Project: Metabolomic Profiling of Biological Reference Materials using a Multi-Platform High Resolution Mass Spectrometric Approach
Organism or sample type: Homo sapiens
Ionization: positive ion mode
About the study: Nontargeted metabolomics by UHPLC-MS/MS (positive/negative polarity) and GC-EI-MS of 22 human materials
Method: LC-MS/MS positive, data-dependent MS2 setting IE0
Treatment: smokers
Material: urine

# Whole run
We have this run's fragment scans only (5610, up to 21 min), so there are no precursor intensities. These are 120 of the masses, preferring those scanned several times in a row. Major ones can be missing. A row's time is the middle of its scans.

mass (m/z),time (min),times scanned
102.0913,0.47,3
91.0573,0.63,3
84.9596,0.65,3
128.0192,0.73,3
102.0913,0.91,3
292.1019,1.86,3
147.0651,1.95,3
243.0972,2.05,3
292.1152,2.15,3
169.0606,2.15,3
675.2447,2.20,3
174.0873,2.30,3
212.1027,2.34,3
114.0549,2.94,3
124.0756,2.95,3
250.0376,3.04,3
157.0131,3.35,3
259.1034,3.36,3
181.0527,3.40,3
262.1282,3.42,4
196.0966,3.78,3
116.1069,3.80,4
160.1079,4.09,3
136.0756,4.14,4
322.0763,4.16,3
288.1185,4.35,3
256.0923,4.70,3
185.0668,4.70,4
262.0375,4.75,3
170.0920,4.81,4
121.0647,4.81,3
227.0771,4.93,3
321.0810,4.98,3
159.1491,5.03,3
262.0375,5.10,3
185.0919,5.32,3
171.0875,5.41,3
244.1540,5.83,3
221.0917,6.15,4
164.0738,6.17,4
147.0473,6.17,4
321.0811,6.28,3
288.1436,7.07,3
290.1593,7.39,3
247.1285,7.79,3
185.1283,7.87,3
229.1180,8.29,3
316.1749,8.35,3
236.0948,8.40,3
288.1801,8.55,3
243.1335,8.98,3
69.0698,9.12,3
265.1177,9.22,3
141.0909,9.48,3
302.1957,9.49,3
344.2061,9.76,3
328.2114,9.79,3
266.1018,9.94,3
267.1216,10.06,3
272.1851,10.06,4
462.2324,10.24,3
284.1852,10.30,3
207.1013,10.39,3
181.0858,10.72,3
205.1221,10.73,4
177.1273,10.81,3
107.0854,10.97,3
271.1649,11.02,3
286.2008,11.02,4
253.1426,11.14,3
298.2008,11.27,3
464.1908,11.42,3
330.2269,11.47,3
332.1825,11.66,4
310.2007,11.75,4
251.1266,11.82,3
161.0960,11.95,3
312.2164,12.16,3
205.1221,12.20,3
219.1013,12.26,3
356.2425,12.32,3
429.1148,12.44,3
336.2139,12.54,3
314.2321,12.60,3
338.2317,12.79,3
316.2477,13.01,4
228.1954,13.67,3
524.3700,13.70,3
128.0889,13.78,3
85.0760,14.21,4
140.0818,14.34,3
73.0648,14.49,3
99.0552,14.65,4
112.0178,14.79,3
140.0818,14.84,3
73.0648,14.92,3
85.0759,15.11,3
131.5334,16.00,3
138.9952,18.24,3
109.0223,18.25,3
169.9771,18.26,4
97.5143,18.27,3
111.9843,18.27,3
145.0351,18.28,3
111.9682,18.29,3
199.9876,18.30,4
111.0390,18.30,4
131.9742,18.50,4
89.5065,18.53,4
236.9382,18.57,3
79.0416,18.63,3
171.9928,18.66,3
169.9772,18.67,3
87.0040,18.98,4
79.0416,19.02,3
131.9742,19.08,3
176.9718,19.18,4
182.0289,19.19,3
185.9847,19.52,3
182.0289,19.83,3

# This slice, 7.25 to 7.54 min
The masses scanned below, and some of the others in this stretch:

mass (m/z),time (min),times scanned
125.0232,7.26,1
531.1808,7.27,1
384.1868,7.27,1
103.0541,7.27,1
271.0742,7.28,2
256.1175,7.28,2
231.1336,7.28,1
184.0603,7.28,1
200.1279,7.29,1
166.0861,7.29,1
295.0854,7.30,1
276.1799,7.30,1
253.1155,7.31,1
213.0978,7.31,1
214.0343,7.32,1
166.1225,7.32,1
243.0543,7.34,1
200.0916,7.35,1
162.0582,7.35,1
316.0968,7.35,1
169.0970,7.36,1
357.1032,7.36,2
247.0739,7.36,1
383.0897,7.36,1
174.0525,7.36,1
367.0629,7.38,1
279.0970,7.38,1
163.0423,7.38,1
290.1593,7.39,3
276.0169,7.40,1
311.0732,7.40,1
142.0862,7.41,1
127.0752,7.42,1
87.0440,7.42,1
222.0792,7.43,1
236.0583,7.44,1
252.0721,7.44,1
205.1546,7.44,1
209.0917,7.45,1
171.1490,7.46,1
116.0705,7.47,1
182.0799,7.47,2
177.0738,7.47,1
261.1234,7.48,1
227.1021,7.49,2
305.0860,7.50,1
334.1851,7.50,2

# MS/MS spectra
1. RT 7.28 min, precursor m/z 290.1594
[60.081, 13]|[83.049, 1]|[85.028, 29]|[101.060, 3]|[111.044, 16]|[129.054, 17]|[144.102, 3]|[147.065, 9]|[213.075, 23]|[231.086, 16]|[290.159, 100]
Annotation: Lipid CAR 6:1;O2 (C13H23NO6, [M+H]+), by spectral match.
Peak formulas, by exact mass: 60.081 C3H10N+; 85.028 C4H5O2+; 111.044 C6H7O2+; 129.054 C6H9O3+; 144.102 C7H14NO2+; 213.075 C10H13O5+; 231.086 C10H15O6+ (loss of C3H9N); 290.159 C13H24NO6+ precursor

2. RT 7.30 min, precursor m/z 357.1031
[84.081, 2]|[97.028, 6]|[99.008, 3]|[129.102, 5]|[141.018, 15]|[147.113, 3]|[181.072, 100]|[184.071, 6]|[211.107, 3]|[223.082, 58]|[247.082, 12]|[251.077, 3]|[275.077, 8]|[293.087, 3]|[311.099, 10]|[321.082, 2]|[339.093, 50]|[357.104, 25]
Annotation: Tentative composition C13H17N4O8+. Another ion of the same compound would help confirm this. Confidence 0.64.
Peak formulas, by exact mass: 97.028 C5H5O2+; 129.102 C6H13N2O+; 141.018 C6H5O4+; 181.072 C7H9N4O2+; 184.071 C7H10N3O3+; 223.082 C9H11N4O3+; 247.082 C11H11N4O3+; 275.077 C12H11N4O4+; 311.099 C12H15N4O6+ (loss of CH2O2); 339.093 C13H15N4O7+ (loss of H2O); 357.104 C13H17N4O8+ precursor

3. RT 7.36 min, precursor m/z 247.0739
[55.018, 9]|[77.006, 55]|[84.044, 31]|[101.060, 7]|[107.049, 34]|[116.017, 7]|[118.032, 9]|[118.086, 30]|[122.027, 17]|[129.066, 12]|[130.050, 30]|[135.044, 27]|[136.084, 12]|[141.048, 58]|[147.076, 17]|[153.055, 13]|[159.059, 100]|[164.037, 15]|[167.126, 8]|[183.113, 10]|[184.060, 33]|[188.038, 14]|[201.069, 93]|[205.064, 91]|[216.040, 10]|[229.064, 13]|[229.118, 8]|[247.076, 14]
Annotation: Likely formula C9H14N2O4S ([M+H]+, ion C9H15N2O4S+). Confidence 0.83.
Peak formulas, by exact mass: 55.018 C3H3O+; 77.006 C2H5OS+; 84.044 C4H6NO+; 101.060 C5H9O2+; 107.049 C7H7O+; 116.017 C4H6NOS+; 118.032 C4H8NOS+; 118.086 C5H12NO2+; 122.027 C3H8NO2S+; 129.066 C5H9N2O2+; 130.050 C5H8NO3+; 135.044 C8H7O2+; 141.048 C6H9N2S+; 147.076 C5H11N2O3+ (loss of C4H4OS); 153.055 C8H9O3+ (loss of CH6N2OS); 159.059 C6H11N2OS+ (loss of C3H4O3); 164.037 C5H10NO3S+ (loss of C4H5NO); 183.113 C9H15N2O2+ (loss of O2S); 184.060 C8H10NO4+ (loss of CH5NS); 188.038 C7H10NO3S+ (loss of C2H5NO); 201.069 C8H13N2O2S+ (loss of CH2O2); 205.064 C7H13N2O3S+ (loss of C2H2O); 229.064 C9H13N2O3S+ (loss of H2O); 247.076 C9H15N2O4S+ precursor
Candidates for C9H14N2O4S [M+H]+, with the chance of each: CC(=O)NC(CSC1CNC(=O)C1)C(=O)O (in silico): 0.12; something else: 0.88

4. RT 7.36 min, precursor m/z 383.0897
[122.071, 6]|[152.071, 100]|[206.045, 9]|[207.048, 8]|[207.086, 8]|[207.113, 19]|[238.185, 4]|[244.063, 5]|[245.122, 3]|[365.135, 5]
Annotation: Small ions: 152.071 C8H10NO2+, 122.071 C6H8N3+.

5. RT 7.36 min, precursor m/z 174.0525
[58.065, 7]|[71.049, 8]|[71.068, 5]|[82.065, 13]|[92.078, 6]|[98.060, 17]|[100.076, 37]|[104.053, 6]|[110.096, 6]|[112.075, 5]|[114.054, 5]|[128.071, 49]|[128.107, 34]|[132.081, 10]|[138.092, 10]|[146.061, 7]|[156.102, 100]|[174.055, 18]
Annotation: The ion is C8H9NNaO2+. Another ion of the same compound would help confirm this.

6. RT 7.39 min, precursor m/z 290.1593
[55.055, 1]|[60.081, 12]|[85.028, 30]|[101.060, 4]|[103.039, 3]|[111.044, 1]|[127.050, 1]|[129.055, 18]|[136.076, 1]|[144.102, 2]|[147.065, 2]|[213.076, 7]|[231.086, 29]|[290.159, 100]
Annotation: [M+H]+ of CAR 6:1;O2, C13H23NO6 (rule-based lipid annotation).
Peak formulas, by exact mass: 60.081 C3H10N+; 85.028 C4H5O2+; 101.060 C5H9O2+; 103.039 C4H7O3+; 129.055 C6H9O3+; 144.102 C7H14NO2+; 147.065 C6H11O4+; 213.076 C10H13O5+; 231.086 C10H15O6+ (loss of C3H9N); 290.159 C13H24NO6+ precursor

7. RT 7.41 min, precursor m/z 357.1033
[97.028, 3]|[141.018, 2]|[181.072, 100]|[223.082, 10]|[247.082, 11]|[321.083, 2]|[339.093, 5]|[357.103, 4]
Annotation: Mass differences fit C6H8O6 to 181.072. Tentative formulas, best first: C13H17N4O8+ 0.87. The first would be C13H16N4O8 as [M+H]+. Assuming C13H17N4O8+: peaks explained: 339.093 C13H15N4O7+, 247.082 C11H11N4O3+, 223.082 C9H11N4O3+, 181.072 C7H9N4O2+.

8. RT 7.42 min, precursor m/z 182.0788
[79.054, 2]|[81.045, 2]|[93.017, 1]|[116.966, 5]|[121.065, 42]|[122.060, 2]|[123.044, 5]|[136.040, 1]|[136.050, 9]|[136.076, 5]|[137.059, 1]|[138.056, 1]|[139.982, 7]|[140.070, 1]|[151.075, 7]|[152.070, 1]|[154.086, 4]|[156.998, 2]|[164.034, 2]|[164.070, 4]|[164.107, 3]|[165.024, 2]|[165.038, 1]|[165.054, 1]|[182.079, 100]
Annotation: The ion is C7H13NNaO3+. Another ion of the same compound would help confirm this.

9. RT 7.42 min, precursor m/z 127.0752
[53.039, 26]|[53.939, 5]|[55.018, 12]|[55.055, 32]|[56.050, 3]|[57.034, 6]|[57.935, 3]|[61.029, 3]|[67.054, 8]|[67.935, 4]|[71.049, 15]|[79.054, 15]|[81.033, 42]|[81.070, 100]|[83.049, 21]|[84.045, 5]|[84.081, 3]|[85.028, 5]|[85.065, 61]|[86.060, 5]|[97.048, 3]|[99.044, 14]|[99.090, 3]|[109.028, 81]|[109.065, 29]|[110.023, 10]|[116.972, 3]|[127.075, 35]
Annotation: Likely formula C7H10O2 ([M+H]+, ion C7H11O2+). Confidence 0.78.
Peak formulas, by exact mass: 53.039 C4H5+ (loss of C3H6O2); 55.018 C3H3O+ (loss of C4H8O); 55.055 C4H7+ (loss of C3H4O2); 57.034 C3H5O+ (loss of C4H6O); 67.054 C5H7+ (loss of C2H4O2); 71.049 C4H7O+ (loss of C3H4O); 79.054 C6H7+ (loss of CH4O2); 81.033 C5H5O+ (loss of C2H6O); 81.070 C6H9+ (loss of CH2O2); 83.049 C5H7O+ (loss of C2H4O); 85.028 C4H5O2+ (loss of C3H6); 85.065 C5H9O+ (loss of C2H2O); 99.044 C5H7O2+ (loss of C2H4); 109.065 C7H9O+ (loss of H2O); 127.075 C7H11O2+ precursor

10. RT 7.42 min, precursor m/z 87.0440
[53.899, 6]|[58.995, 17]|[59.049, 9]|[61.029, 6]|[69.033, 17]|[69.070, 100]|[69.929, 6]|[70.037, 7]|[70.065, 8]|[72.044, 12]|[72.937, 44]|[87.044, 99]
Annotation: Likely formula C4H6O2 ([M+H]+, ion C4H7O2+).

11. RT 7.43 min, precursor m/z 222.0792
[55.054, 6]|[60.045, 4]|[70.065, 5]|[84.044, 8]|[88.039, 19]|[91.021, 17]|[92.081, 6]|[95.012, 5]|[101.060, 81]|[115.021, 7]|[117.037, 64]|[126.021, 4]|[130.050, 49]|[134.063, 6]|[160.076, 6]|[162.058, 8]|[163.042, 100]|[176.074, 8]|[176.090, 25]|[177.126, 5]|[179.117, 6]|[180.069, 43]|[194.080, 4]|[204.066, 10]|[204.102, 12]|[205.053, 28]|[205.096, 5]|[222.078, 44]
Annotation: The ion is C8H16NO4S+. Confidence 1.00. Class: Carboxylic acids and derivatives.
Peak formulas, by exact mass: 55.054 C4H7+; 60.045 C2H6NO+; 70.065 C4H8N+; 84.044 C4H6NO+; 88.039 C3H6NO2+; 91.021 C3H7OS+; 95.012 C5H3O2+; 101.060 C5H9O2+; 115.021 C5H7OS+; 117.037 C5H9OS+; 126.021 C2H8NO3S+ (loss of C6H8O); 130.050 C5H8NO3+ (loss of C3H8OS); 134.063 C5H12NOS+ (loss of C3H4O3); 162.058 C6H12NO2S+ (loss of C2H4O2); 163.042 C6H11O3S+ (loss of C2H5NO); 176.074 C7H14NO2S+ (loss of CH2O2); 180.069 C6H14NO3S+ (loss of C2H2O); 205.053 C8H13O4S+ (loss of NH3); 222.078 C8H16NO4S+ precursor

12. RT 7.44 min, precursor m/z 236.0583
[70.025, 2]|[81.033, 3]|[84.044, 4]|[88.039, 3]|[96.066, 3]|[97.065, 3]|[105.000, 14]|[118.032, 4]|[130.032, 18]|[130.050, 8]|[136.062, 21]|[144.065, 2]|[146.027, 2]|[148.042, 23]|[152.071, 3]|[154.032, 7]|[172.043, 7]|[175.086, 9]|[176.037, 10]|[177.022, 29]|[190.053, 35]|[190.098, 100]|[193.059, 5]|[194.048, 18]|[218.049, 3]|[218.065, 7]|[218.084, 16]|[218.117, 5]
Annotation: Likely formula C8H13NO5S ([M+H]+, ion C8H14NO5S+). Confidence 0.98.
Peak formulas, by exact mass: 105.000 C3H5O2S+; 130.032 C5H8NOS+; 130.050 C5H8NO3+; 148.042 C5H10NO2S+ (loss of C3H4O3); 154.032 C7H8NOS+; 172.043 C7H10NO2S+ (loss of CH2O2 + H2O); 176.037 C6H10NO3S+ (loss of C2H4O2); 177.022 C6H9O4S+ (loss of C2H5NO); 190.053 C7H12NO3S+ (loss of CH2O2); 194.048 C6H12NO4S+ (loss of C2H2O)
Candidates for C8H13NO5S [M+H]+, with the chance of each: S(2-carboxyethyl)mercapturic acid, CC(=O)NC(CSCCC(=O)O)C(=O)O: 0.49; something else: 0.51

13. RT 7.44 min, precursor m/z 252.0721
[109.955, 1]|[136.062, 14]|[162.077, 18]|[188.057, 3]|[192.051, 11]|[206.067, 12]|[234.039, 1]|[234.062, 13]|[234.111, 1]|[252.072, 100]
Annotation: Tentatively 2-(9H-purin-6-ylamino)butanedioic acid, O=C(O)CC(Nc1ncnc2[nH]cnc12)C(=O)O (C9H9N5O4, [M+H]+). Confidence 0.52.
Peak formulas, by exact mass: 136.062 C5H6N5+; 162.077 C7H8N5+ (loss of C2H2O4); 188.057 C8H6N5O+ (loss of CH2O2 + H2O); 192.051 C7H6N5O2+ (loss of C2H4O2); 206.067 C8H8N5O2+ (loss of CH2O2); 234.062 C9H8N5O3+ (loss of H2O); 252.072 C9H10N5O4+ precursor
Candidates for C9H9N5O4 [M+H]+, with the chance of each: 2-(9H-purin-6-ylamino)butanedioic acid, O=C(O)CC(Nc1ncnc2[nH]cnc12)C(=O)O: 0.52; something else: 0.48

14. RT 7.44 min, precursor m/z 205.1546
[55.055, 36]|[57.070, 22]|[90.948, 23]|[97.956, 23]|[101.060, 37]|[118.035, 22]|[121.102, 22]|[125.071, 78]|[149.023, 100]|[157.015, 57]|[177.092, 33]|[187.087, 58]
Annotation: Tentative composition C9H21N2O3+. Another ion of the same compound would help confirm this.

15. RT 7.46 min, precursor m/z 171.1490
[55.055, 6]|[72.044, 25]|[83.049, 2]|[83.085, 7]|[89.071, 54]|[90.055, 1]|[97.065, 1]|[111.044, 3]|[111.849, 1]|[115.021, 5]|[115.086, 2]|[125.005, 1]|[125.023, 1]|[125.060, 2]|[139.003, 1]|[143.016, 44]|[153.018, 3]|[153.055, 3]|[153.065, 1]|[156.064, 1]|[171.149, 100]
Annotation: Likely formula C9H18N2O ([M+H]+, ion C9H19N2O+). Confidence 0.95.
Peak formulas, by exact mass: 55.055 C4H7+; 72.044 C3H6NO+ (loss of C6H13N); 83.085 C6H11+ (loss of C3H8N2O); 89.071 C3H9N2O+ (loss of C6H10); 171.149 C9H19N2O+ precursor
Candidates for C9H18N2O [M+H]+, with the chance of each: 3-Cyclohexyl-1,1-dimethylurea, CN(C)C(=O)NC1CCCCC1: 0.10; something else: 0.90

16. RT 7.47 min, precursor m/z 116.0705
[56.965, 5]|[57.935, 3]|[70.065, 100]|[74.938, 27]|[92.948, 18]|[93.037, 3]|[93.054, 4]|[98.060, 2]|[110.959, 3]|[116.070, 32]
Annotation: The ion is C5H10NO2+. Possibly formed in the source. Confidence 0.99.
Peak formulas, by exact mass: 70.065 C4H8N+ (loss of CH2O2); 116.070 C5H10NO2+ precursor

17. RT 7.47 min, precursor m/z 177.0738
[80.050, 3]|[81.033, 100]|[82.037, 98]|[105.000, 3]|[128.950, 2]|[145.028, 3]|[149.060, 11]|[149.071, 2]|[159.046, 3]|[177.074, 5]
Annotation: The ion is C10H10NO2+. What was isolated is the M+1 isotope of that ion. Confidence 0.98.

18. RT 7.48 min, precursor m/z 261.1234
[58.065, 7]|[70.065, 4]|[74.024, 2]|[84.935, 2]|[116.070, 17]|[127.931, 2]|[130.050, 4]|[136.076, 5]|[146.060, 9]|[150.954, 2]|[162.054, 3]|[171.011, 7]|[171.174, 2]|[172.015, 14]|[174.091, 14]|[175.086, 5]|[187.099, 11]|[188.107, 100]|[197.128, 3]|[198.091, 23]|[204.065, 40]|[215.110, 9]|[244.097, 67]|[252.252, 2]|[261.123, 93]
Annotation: The ion is C14H17N2O3+. Confidence 1.00.
Peak formulas, by exact mass: 58.065 C3H8N+; 70.065 C4H8N+; 116.070 C5H10NO2+; 136.076 C8H10NO+; 146.060 C9H8NO+; 174.091 C11H12NO+ (loss of C3H5NO2); 175.086 C10H11N2O+ (loss of C4H6O2); 187.099 C12H13NO+•; 188.107 C12H14NO+ (loss of C2H3NO2); 198.091 C13H12NO+ (loss of CH5NO2); 204.065 C11H10NO3+ (loss of C3H7N); 244.097 C14H14NO3+ (loss of NH3); 261.123 C14H17N2O3+ precursor

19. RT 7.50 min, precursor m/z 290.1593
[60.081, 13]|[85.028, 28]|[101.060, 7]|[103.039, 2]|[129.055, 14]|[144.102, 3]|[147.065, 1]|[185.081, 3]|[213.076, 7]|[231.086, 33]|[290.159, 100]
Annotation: Level 3: CAR 6:1;O2 | C13H23NO6 | [M+H]+.
Peak formulas, by exact mass: 60.081 C3H10N+; 85.028 C4H5O2+; 101.060 C5H9O2+; 103.039 C4H7O3+; 129.055 C6H9O3+; 144.102 C7H14NO2+; 185.081 C9H13O4+; 213.076 C10H13O5+; 231.086 C10H15O6+ (loss of C3H9N); 290.159 C13H24NO6+ precursor

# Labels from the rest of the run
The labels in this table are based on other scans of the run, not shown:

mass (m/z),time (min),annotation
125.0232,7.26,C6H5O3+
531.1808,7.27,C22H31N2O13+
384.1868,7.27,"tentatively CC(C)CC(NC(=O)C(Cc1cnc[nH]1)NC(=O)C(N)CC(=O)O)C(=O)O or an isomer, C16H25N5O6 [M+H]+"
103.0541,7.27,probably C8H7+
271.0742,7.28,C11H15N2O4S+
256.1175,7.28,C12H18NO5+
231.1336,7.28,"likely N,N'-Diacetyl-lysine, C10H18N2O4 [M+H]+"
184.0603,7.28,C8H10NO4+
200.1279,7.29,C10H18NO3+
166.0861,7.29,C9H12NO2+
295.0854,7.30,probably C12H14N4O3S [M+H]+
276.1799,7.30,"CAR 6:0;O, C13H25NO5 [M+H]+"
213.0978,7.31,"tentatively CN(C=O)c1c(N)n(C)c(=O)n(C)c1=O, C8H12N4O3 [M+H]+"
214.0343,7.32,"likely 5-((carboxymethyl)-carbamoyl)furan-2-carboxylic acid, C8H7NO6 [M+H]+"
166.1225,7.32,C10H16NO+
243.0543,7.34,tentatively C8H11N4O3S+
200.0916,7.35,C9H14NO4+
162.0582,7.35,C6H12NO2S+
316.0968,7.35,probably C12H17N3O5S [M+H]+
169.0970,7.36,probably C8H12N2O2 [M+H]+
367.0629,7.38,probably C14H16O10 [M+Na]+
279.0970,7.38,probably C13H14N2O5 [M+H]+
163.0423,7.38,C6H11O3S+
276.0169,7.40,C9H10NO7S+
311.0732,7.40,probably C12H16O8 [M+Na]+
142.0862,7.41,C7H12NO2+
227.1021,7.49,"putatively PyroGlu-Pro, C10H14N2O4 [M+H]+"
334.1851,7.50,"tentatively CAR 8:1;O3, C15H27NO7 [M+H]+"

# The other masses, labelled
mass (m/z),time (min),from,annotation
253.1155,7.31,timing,"probably [M+Na]+ of the molecule that gives 231.1336 (likely N,N'-Diacetyl-lysine)"
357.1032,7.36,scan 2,tentatively C13H17N4O8+
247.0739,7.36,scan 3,probably C9H14N2O4S [M+H]+
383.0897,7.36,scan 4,unlabelled
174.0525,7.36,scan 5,probably C8H9NNaO2+
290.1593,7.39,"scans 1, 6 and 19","putatively CAR 6:1;O2, C13H23NO6 [M+H]+"
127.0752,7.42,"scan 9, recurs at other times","probably C7H10O2 [M+H]+ (perhaps background, or a peak's tail)"
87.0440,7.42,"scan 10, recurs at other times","probably C4H6O2 [M+H]+ (perhaps background, or a peak's tail)"
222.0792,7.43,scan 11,C8H16NO4S+
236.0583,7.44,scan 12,probably C8H13NO5S [M+H]+
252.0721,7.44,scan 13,"tentatively 2-(9H-purin-6-ylamino)butanedioic acid, C9H9N5O4 [M+H]+"
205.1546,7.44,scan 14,tentatively C9H21N2O3+
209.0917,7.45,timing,probably [M+H-H2O]+ of the molecule that gives 227.1021 (putatively PyroGlu-Pro)
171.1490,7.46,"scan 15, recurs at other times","probably C9H18N2O [M+H]+ (perhaps background, or a peak's tail)"
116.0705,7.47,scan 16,C5H10NO2+
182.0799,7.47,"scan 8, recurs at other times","probably C7H13NNaO3+ (perhaps background, or a peak's tail)"
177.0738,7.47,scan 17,perhaps an isotope peak of C10H10NO2+
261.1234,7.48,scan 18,C14H17N2O3+
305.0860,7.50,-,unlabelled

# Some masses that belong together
- At 7.28 min, 2 masses probably come from one molecule, likely N,N'-Diacetyl-lysine (C10H18N2O4): 231.1336 [M+H]+ and 253.1155 [M+Na]+.
- At 7.49 min, 2 masses probably come from one molecule, putatively PyroGlu-Pro (C10H14N2O4): 227.1021 [M+H]+ and 209.0917 [M+H-H2O]+.